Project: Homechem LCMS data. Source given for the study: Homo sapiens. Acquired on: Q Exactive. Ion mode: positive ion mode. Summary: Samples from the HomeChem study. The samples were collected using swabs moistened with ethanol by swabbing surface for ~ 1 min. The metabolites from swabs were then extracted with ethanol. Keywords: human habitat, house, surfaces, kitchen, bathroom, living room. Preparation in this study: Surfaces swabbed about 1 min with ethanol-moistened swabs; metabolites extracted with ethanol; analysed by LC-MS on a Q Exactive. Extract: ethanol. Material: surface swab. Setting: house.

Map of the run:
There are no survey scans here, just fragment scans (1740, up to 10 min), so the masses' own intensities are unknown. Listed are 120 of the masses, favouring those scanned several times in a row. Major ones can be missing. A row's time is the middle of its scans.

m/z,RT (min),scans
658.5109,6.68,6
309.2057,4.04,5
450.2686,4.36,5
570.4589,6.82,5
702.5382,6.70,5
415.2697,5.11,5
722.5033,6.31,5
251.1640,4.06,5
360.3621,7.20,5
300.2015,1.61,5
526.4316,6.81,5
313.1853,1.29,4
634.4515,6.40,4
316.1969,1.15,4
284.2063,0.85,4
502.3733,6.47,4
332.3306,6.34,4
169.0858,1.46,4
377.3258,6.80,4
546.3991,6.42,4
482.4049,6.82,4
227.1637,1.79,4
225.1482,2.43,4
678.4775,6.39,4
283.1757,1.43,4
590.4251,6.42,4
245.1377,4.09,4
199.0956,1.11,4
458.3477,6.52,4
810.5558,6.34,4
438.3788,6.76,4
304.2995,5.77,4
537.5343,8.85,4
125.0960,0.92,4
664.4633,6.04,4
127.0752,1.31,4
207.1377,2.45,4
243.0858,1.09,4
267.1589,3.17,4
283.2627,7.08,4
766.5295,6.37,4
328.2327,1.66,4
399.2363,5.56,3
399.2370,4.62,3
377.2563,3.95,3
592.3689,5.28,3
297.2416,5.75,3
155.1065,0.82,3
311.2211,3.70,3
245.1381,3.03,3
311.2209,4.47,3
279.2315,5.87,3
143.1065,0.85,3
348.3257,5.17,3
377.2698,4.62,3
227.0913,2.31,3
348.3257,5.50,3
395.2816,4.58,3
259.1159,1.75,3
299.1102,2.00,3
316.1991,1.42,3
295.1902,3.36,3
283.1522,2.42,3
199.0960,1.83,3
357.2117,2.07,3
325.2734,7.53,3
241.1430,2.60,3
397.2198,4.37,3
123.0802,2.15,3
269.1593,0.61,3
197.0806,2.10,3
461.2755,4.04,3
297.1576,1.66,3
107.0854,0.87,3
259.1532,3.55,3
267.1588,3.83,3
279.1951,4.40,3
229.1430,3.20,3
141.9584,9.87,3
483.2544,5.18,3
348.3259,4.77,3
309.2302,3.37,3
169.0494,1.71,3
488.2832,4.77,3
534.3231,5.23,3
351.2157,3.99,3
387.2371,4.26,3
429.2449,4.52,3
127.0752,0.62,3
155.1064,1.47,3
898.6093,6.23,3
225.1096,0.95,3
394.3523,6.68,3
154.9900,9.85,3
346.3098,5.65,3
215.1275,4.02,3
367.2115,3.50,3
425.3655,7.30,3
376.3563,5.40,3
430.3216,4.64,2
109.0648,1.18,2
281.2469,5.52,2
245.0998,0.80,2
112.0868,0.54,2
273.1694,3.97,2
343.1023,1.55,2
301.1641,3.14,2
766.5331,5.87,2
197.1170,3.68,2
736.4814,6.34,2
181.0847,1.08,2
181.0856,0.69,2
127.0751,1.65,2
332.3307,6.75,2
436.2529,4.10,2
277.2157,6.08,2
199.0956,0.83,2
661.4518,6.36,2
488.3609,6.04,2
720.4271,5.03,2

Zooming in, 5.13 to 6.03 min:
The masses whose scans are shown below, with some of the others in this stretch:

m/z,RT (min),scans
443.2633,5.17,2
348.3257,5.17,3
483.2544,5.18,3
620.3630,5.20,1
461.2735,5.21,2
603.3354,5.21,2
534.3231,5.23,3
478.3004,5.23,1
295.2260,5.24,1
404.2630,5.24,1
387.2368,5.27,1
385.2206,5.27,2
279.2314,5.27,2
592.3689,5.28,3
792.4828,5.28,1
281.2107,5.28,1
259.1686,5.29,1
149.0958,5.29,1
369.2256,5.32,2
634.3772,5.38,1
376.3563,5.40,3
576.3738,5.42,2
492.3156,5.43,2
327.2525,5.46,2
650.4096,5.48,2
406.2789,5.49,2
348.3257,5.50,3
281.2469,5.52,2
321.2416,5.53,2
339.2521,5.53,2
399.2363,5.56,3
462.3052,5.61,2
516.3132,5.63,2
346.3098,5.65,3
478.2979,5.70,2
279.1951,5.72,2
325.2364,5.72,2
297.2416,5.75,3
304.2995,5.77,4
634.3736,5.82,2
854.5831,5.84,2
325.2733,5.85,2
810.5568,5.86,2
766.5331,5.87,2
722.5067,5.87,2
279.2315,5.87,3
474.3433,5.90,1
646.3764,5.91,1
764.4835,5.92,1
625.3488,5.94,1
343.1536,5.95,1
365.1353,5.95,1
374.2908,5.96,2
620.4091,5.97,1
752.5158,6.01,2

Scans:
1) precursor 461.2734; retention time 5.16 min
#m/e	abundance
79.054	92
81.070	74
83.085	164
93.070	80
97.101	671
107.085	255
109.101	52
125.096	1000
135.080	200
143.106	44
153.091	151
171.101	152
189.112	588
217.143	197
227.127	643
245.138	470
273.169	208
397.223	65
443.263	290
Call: Ion C23H41O9+, likely [M+H]+ of C23H40O9; structure open. Estimated probability 1.00.
Annotated peaks:
79.054 C6H7+
81.070 C6H9+
83.085 C6H11+
93.070 C7H9+
97.101 C7H13+
107.085 C8H11+
109.101 C8H13+
143.106 C8H15O2+
153.091 C9H13O2+
171.101 C9H15O3+
189.112 C9H17O4+
217.143 C11H21O4+
227.127 C12H19O4+
245.138 C12H21O5+
273.169 C14H25O5+
397.223 C21H33O7+
443.263 C23H39O8+ (H2O lost)

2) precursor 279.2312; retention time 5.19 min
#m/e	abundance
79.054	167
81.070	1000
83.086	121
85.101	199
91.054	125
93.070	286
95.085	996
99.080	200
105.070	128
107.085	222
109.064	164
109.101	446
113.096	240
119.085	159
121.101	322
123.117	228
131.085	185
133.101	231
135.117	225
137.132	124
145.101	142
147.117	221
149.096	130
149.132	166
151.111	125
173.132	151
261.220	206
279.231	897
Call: Ion formula C18H31O2+; adduct and structure open. Estimated probability 1.00.
Annotated peaks:
79.054 C6H7+
81.070 C6H9+
83.086 C6H11+
85.101 C6H13+
91.054 C7H7+
93.070 C7H9+
95.085 C7H11+
99.080 C6H11O+
105.070 C8H9+
107.085 C8H11+
109.064 C7H9O+
109.101 C8H13+
113.096 C7H13O+
119.085 C9H11+
121.101 C9H13+
123.117 C9H15+
131.085 C10H11+
133.101 C10H13+
135.117 C10H15+
137.132 C10H17+
145.101 C11H13+
147.117 C11H15+
149.096 C10H13O+
149.132 C11H17+
151.111 C10H15O+
261.220 C18H29O+ (H2O lost)
279.231 C18H31O2+ precursor

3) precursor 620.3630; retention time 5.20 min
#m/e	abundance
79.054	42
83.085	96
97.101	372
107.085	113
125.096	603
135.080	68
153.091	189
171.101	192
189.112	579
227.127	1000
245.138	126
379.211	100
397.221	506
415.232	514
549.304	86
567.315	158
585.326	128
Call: Tentative composition C30H54NO12+.
Annotated peaks:
79.054 C6H7+
83.085 C6H11+
97.101 C7H13+
107.085 C8H11+
153.091 C9H13O2+
171.101 C9H15O3+
189.112 C9H17O4+
227.127 C12H19O4+
245.138 C12H21O5+
397.221 C21H33O7+
415.232 C21H35O8+
549.304 C30H45O9+
567.315 C30H47O10+ (2 H2O + NH3 lost)
585.326 C30H49O11+ (H2O + NH3 lost)

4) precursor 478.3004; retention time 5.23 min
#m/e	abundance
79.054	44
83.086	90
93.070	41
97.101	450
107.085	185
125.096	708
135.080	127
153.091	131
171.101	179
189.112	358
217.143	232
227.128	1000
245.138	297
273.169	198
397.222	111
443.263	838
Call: Appears at about the same time as scan 1, and together they fit one molecule, C23H40O9, as [M+H]+ there and [M+NH4]+ here. The ion is then C23H44NO9+.
Structure candidates for C23H40O9 [M+NH4]+, most likely first:
CCOC(=O)CCCCCCCC(=O)OCC(O)COC(=O)CCCCCCCC(=O)O (in silico): 0.08
CCOC(=O)CCCCCCCC(=O)OCC(CO)OC(=O)CCCCCCCC(=O)O (in silico): 0.06
CCOC(=O)CCCCCCCC(=O)OC(CO)COC(=O)CCCCCCCC(=O)O (in silico): 0.03
not listed: 0.83
Annotated peaks:
79.054 C6H7+
83.086 C6H11+
93.070 C7H9+
97.101 C7H13+
107.085 C8H11+
153.091 C9H13O2+
171.101 C9H15O3+
189.112 C9H17O4+
217.143 C11H21O4+
227.128 C12H19O4+
245.138 C12H21O5+
273.169 C14H25O5+
397.222 C21H33O7+
443.263 C23H39O8+ (H2O + NH3 lost)

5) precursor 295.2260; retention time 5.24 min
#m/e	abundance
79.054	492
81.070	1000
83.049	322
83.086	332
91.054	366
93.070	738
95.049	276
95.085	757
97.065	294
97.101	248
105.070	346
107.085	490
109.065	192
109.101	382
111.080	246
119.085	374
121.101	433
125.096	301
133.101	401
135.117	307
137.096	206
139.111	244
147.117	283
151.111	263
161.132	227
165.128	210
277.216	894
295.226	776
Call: Ion formula C18H31O3+; adduct and structure open. Estimated probability 1.00.
Annotated peaks:
79.054 C6H7+
81.070 C6H9+
83.049 C5H7O+
83.086 C6H11+
91.054 C7H7+
93.070 C7H9+
95.049 C6H7O+
95.085 C7H11+
97.065 C6H9O+
97.101 C7H13+
105.070 C8H9+
107.085 C8H11+
109.065 C7H9O+
109.101 C8H13+
111.080 C7H11O+
119.085 C9H11+
121.101 C9H13+
133.101 C10H13+
135.117 C10H15+
137.096 C9H13O+
139.111 C9H15O+
147.117 C11H15+
151.111 C10H15O+
161.132 C12H17+
165.128 C11H17O+
277.216 C18H29O2+ (H2O lost)
295.226 C18H31O3+ precursor

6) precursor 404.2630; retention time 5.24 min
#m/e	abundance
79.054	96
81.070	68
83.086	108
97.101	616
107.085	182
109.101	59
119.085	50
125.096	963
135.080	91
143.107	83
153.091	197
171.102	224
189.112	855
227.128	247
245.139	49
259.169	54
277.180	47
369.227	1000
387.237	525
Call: Ion C20H38NO7+, likely [M+NH4]+ of C20H34O7; structure open. Estimated probability 0.94.
Annotated peaks:
79.054 C6H7+
81.070 C6H9+
83.086 C6H11+
97.101 C7H13+
107.085 C8H11+
109.101 C8H13+
119.085 C9H11+
143.107 C8H15O2+
153.091 C9H13O2+
171.102 C9H15O3+
189.112 C9H17O4+
227.128 C12H19O4+
245.139 C12H21O5+
259.169 C17H23O2+
277.180 C17H25O3+
369.227 C20H33O6+ (H2O + NH3 lost)
387.237 C20H35O7+ (NH3 lost)

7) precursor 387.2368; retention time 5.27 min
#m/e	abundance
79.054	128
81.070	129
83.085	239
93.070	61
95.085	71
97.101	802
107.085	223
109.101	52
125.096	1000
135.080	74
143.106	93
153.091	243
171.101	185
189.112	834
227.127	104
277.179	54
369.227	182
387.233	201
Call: Appears at about the same time as scan 6, and together they fit one molecule, C20H34O7, as [M+NH4]+ there and [M+H]+ here. So this ion is probably C20H35O7+.
Annotated peaks:
79.054 C6H7+
81.070 C6H9+
83.085 C6H11+
93.070 C7H9+
95.085 C7H11+
97.101 C7H13+
107.085 C8H11+
109.101 C8H13+
143.106 C8H15O2+
153.091 C9H13O2+
171.101 C9H15O3+
189.112 C9H17O4+
227.127 C12H19O4+
277.179 C17H25O3+
369.227 C20H33O6+ (H2O lost)
387.233 C20H35O7+ precursor

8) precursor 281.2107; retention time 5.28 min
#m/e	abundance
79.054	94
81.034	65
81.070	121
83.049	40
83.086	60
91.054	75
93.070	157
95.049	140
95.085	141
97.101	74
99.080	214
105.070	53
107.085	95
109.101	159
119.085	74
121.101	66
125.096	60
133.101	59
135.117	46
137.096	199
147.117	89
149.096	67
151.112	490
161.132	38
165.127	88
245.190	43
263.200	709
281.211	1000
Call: Level 3: related to FA 18:2;O, with -CH4 (-16.0313 Da). That gives C17H28O3 ([M+H]+). Treat the relationship as a lead only.
Annotated peaks:
79.054 C6H7+
81.070 C6H9+
83.049 C5H7O+
83.086 C6H11+
91.054 C7H7+
93.070 C7H9+
95.049 C6H7O+
95.085 C7H11+
97.101 C7H13+
99.080 C6H11O+
105.070 C8H9+
107.085 C8H11+
109.101 C8H13+
119.085 C9H11+
121.101 C9H13+
133.101 C10H13+
135.117 C10H15+
137.096 C9H13O+
147.117 C11H15+
149.096 C10H13O+
151.112 C10H15O+
161.132 C12H17+
165.127 C11H17O+
245.190 C17H25O+ (2 H2O lost)
263.200 C17H27O2+ (H2O lost)
281.211 C17H29O3+ precursor

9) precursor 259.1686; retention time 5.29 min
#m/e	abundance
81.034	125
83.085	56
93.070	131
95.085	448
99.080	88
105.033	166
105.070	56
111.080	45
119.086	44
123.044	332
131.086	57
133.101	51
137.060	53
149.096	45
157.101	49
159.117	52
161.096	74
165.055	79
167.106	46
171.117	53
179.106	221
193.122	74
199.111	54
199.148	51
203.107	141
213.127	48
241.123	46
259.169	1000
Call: Tentative composition C17H23O2+. Estimated probability 0.80.
Annotated peaks:
81.034 C5H5O+
83.085 C6H11+
93.070 C7H9+
95.085 C7H11+
99.080 C6H11O+
105.033 C7H5O+
105.070 C8H9+
111.080 C7H11O+
119.086 C9H11+
123.044 C7H7O2+
131.086 C10H11+
133.101 C10H13+
137.060 C8H9O2+
149.096 C10H13O+
157.101 C12H13+
159.117 C12H15+
161.096 C11H13O+ (C6H10O lost)
167.106 C10H15O2+ (C7H8 lost)
171.117 C13H15+ (C4H8O2 lost)
179.106 C11H15O2+ (C6H8 lost)
193.122 C12H17O2+ (C5H6 lost)
199.111 C14H15O+ (C3H8O lost)
199.148 C15H19+ (C2H4O2 lost)
203.107 C13H15O2+ (C4H8 lost)
213.127 C15H17O+ (C2H6O lost)
259.169 C17H23O2+ precursor

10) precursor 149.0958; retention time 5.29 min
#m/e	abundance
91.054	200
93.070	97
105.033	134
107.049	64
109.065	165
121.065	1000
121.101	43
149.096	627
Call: Ion formula C10H13O+; adduct and structure open. Estimated probability 1.00.
Annotated peaks:
91.054 C7H7+ (C3H6O lost)
93.070 C7H9+ (C3H4O lost)
105.033 C7H5O+ (C3H8 lost)
107.049 C7H7O+ (C3H6 lost)
109.065 C7H9O+ (C3H4 lost)
121.065 C8H9O+ (C2H4 lost)
121.101 C9H13+ (CO lost)
149.096 C10H13O+ precursor

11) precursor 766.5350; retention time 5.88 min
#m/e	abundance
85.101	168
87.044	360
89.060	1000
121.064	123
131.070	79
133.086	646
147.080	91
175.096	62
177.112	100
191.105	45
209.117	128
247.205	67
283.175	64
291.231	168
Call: Tentatively CCCCCCCCCc1ccc(OCCOCCOCCOCCOCCOCCOCCOCCOCCOCCOCCOCCO)cc1 or a related isomer (C39H72O13, [M+NH4]+). Estimated probability 0.52.
Structure candidates for C39H72O13 [M+NH4]+, most likely first:
CCCCCCCCCc1ccc(OCCOCCOCCOCCOCCOCCOCCOCCOCCOCCOCCOCCO)cc1: 0.33
CCCCCCC(C)(C)c1ccc(OCCOCCOCCOCCOCCOCCOCCOCCOCCOCCOCCOCCO)cc1: 0.04
not listed: 0.63
Annotated peaks:
85.101 C6H13+
87.044 C4H7O2+
89.060 C4H9O2+
121.064 C8H9O+
131.070 C6H11O3+
133.086 C6H13O3+
147.080 C10H11O+
175.096 C8H15O4+
177.112 C8H17O4+
191.105 C12H15O2+
209.117 C12H17O3+
247.205 C17H27O+
283.175 C12H27O7+
291.231 C19H31O2+

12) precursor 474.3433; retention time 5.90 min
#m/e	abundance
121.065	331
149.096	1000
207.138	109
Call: By mass alone: 149.096 C10H13O+, 121.065 C8H9O+. Ranked ion formulas (unconfirmed): C25H48NO7+ 0.15.

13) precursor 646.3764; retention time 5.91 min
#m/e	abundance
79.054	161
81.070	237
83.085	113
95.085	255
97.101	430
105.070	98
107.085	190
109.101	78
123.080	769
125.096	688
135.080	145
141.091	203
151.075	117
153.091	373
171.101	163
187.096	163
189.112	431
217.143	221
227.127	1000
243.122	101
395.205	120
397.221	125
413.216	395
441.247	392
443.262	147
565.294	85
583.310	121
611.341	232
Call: Ion C32H56NO12+, likely [M+NH4]+ of C32H52O12; structure open. Estimated probability 0.80.
Annotated peaks:
79.054 C6H7+
81.070 C6H9+
83.085 C6H11+
95.085 C7H11+
97.101 C7H13+
105.070 C8H9+
107.085 C8H11+
109.101 C8H13+
123.080 C8H11O+
141.091 C8H13O2+
151.075 C9H11O2+
153.091 C9H13O2+
171.101 C9H15O3+
187.096 C9H15O4+
189.112 C9H17O4+
217.143 C11H21O4+
227.127 C12H19O4+
243.122 C12H19O5+
395.205 C21H31O7+
397.221 C21H33O7+
413.216 C21H33O8+
441.247 C23H37O8+
443.262 C23H39O8+
583.310 C30H47O11+
611.341 C32H51O11+ (H2O + NH3 lost)

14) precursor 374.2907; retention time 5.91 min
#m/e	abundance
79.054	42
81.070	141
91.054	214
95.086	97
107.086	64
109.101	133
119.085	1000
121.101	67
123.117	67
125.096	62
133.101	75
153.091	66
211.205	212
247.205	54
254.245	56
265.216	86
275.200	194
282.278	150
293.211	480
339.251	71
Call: Ion C20H40NO5+, likely [M+NH4]+ of C20H36O5; structure open. A better scan would help confirm this. Estimated probability 0.78.
Annotated peaks:
79.054 C6H7+
81.070 C6H9+
91.054 C7H7+
95.086 C7H11+
107.086 C8H11+
109.101 C8H13+
119.085 C9H11+
121.101 C9H13+
123.117 C9H15+
133.101 C10H13+
153.091 C9H13O2+
211.205 C14H27O+
247.205 C17H27O+
265.216 C17H29O2+
275.200 C18H27O2+
282.278 C18H36NO+ (C2H4O4 lost)
293.211 C18H29O3+

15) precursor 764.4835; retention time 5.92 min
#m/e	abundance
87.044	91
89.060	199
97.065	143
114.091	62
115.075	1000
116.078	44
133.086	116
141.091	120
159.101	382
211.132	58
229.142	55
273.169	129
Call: By mass alone: 159.101 C8H15O3+, 141.091 C8H13O2+, 133.086 C6H13O3+, 115.075 C6H11O2+, 114.091 C6H12NO+, 97.065 C6H9O+, 89.060 C4H9O2+, 87.044 C4H7O2+. Commonly read as 89.060 (polyethylene glycol unit), though other structures fit.

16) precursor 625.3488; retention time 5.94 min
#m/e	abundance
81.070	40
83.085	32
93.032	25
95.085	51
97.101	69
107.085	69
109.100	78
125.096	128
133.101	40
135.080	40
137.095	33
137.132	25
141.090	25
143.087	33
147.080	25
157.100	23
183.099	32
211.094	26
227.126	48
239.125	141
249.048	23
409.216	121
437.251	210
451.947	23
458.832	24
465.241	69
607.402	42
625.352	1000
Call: By mass alone: 137.132 C10H17+, 133.101 C10H13+, 109.100 C8H13+, 107.085 C8H11+, 97.101 C7H13+, 95.085 C7H11+, 83.085 C6H11+, 81.070 C6H9+.

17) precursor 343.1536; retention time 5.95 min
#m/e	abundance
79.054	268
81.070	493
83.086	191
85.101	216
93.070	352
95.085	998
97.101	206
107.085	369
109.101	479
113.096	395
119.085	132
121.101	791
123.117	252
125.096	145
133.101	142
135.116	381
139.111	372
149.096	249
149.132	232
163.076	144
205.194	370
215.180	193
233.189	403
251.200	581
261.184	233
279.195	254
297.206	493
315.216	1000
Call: Tentative composition C20H23O5+. A better scan would help confirm this. Estimated probability 0.86.
Annotated peaks:
79.054 C6H7+
81.070 C6H9+
83.086 C6H11+
85.101 C6H13+
93.070 C7H9+
95.085 C7H11+
97.101 C7H13+
107.085 C8H11+
109.101 C8H13+
113.096 C7H13O+
119.085 C9H11+
121.101 C9H13+
123.117 C9H15+
133.101 C10H13+
135.116 C10H15+
139.111 C9H15O+
149.096 C10H13O+
149.132 C11H17+
163.076 C10H11O2+

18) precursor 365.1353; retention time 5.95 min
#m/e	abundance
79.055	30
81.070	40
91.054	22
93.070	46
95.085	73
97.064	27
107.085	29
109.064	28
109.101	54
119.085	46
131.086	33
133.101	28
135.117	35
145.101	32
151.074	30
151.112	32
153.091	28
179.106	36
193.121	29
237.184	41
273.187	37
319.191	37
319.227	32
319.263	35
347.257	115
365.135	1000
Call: Tentative composition C20H22NaO5+. Estimated probability 0.54.
Annotated peaks:
79.055 C6H7+
81.070 C6H9+
91.054 C7H7+
93.070 C7H9+
95.085 C7H11+
97.064 C6H9O+
107.085 C8H11+
109.064 C7H9O+
109.101 C8H13+
119.085 C9H11+
131.086 C10H11+
133.101 C10H13+
135.117 C10H15+
145.101 C11H13+
151.074 C9H11O2+
151.112 C10H15O+
153.091 C9H13O2+
179.106 C11H15O2+
365.135 C20H22NaO5+ precursor

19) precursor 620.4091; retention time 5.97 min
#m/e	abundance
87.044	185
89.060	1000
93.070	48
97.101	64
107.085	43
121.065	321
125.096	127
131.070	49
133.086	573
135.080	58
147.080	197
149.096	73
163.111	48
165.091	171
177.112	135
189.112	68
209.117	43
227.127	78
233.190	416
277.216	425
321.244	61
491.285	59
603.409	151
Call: By mass alone: 149.096 C10H13O+, 133.086 C6H13O3+, 121.065 C8H9O+, 97.101 C7H13+, 89.060 C4H9O2+, 87.044 C4H7O2+. Commonly read as 133.086 (polyethylene glycol unit), 89.060 (polyethylene glycol unit), though other structures fit.

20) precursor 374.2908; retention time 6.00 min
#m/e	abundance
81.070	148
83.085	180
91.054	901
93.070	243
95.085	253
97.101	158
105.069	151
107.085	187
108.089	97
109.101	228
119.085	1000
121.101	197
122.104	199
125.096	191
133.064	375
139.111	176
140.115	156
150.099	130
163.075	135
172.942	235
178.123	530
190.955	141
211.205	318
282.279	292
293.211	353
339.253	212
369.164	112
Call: Tentative composition C20H40NO5+. A better scan would help confirm this. Estimated probability 0.68.
Annotated peaks:
81.070 C6H9+
83.085 C6H11+
91.054 C7H7+
93.070 C7H9+
95.085 C7H11+
97.101 C7H13+
105.069 C8H9+
107.085 C8H11+
109.101 C8H13+
119.085 C9H11+
121.101 C9H13+
133.064 C9H9O+
139.111 C9H15O+
163.075 C10H11O2+
178.123 C11H16NO+
211.205 C14H27O+
282.279 C18H36NO+ (C2H4O4 lost)
293.211 C18H29O3+
339.253 C20H35O4+ (H2O + NH3 lost)

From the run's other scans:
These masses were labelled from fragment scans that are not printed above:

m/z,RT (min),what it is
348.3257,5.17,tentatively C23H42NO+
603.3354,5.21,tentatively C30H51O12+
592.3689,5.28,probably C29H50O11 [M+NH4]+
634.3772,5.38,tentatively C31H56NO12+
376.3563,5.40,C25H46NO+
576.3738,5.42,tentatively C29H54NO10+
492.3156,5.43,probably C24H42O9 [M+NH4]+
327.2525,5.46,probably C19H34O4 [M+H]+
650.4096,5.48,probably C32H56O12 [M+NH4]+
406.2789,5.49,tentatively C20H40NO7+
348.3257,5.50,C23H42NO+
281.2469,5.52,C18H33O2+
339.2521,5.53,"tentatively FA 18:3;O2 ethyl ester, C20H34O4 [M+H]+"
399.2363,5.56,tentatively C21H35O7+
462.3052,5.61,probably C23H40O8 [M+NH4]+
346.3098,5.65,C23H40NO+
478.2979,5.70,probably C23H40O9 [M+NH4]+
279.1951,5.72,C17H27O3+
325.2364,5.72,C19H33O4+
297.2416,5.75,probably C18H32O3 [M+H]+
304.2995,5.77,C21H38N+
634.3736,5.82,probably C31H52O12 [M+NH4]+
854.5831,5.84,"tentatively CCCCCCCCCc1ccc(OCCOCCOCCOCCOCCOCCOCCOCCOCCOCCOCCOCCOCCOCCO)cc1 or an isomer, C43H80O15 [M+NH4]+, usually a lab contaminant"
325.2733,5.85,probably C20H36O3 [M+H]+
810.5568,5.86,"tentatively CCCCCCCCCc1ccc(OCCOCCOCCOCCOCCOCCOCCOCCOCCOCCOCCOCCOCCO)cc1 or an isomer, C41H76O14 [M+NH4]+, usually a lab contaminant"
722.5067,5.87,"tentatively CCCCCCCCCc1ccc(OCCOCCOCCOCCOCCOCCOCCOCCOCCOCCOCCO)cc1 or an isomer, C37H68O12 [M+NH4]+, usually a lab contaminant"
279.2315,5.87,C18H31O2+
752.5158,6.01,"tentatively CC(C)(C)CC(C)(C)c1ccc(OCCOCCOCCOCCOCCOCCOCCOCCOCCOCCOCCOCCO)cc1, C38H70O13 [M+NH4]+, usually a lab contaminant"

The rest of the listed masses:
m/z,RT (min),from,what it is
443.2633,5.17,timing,probably [M+H-H2O]+ of the molecule that gives 461.2735 (C23H40O9)
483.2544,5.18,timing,probably [M+Na]+ of the molecule that gives 461.2735 (C23H40O9)
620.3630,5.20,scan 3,tentatively C30H54NO12+
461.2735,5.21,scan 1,probably C23H40O9 [M+H]+
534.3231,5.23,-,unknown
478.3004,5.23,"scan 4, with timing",probably [M+NH4]+ of the molecule that gives 461.2735 (C23H40O9)
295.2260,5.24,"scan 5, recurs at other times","C18H31O3+ (perhaps background, or a peak's tail)"
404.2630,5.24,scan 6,probably C20H34O7 [M+NH4]+
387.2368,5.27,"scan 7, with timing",probably [M+H]+ of the molecule that gives 404.2630 (C20H34O7)
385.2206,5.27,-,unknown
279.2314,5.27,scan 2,C18H31O2+
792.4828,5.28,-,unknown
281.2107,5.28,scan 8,probably C17H28O3 [M+H]+
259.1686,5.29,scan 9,tentatively C17H23O2+
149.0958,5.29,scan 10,C10H13O+
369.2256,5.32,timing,probably [M+H-H2O]+ of the molecule that gives 404.2630 (C20H34O7)
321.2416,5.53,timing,probably [M+H-H2O]+ of the molecule that gives 339.2521 (tentatively FA 18:3;O2 ethyl ester)
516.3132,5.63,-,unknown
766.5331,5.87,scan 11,"tentatively CCCCCCCCCc1ccc(OCCOCCOCCOCCOCCOCCOCCOCCOCCOCCOCCOCCO)cc1 or an isomer, C39H72O13 [M+NH4]+, usually a lab contaminant"
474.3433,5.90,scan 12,unknown
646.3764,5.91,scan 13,probably C32H52O12 [M+NH4]+
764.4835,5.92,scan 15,unknown
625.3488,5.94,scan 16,unknown
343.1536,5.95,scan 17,tentatively C20H23O5+
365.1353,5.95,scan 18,tentatively C20H22NaO5+
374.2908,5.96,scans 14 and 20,probably C20H36O5 [M+NH4]+
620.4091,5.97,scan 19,unknown

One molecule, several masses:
- At 5.21 min, 4 masses probably come from one molecule, C23H40O9: 461.2735 [M+H]+, 483.2544 [M+Na]+, 478.3004 [M+NH4]+ and 443.2633 [M+H-H2O]+.
- At 5.24 min, 3 masses probably come from one molecule, C20H34O7: 404.2630 [M+NH4]+, 387.2368 [M+H]+ and 369.2256 [M+H-H2O]+.
- At 5.53 min, 2 masses probably come from one molecule, tentatively FA 18:3;O2 ethyl ester (C20H34O4): 339.2521 [M+H]+ and 321.2416 [M+H-H2O]+.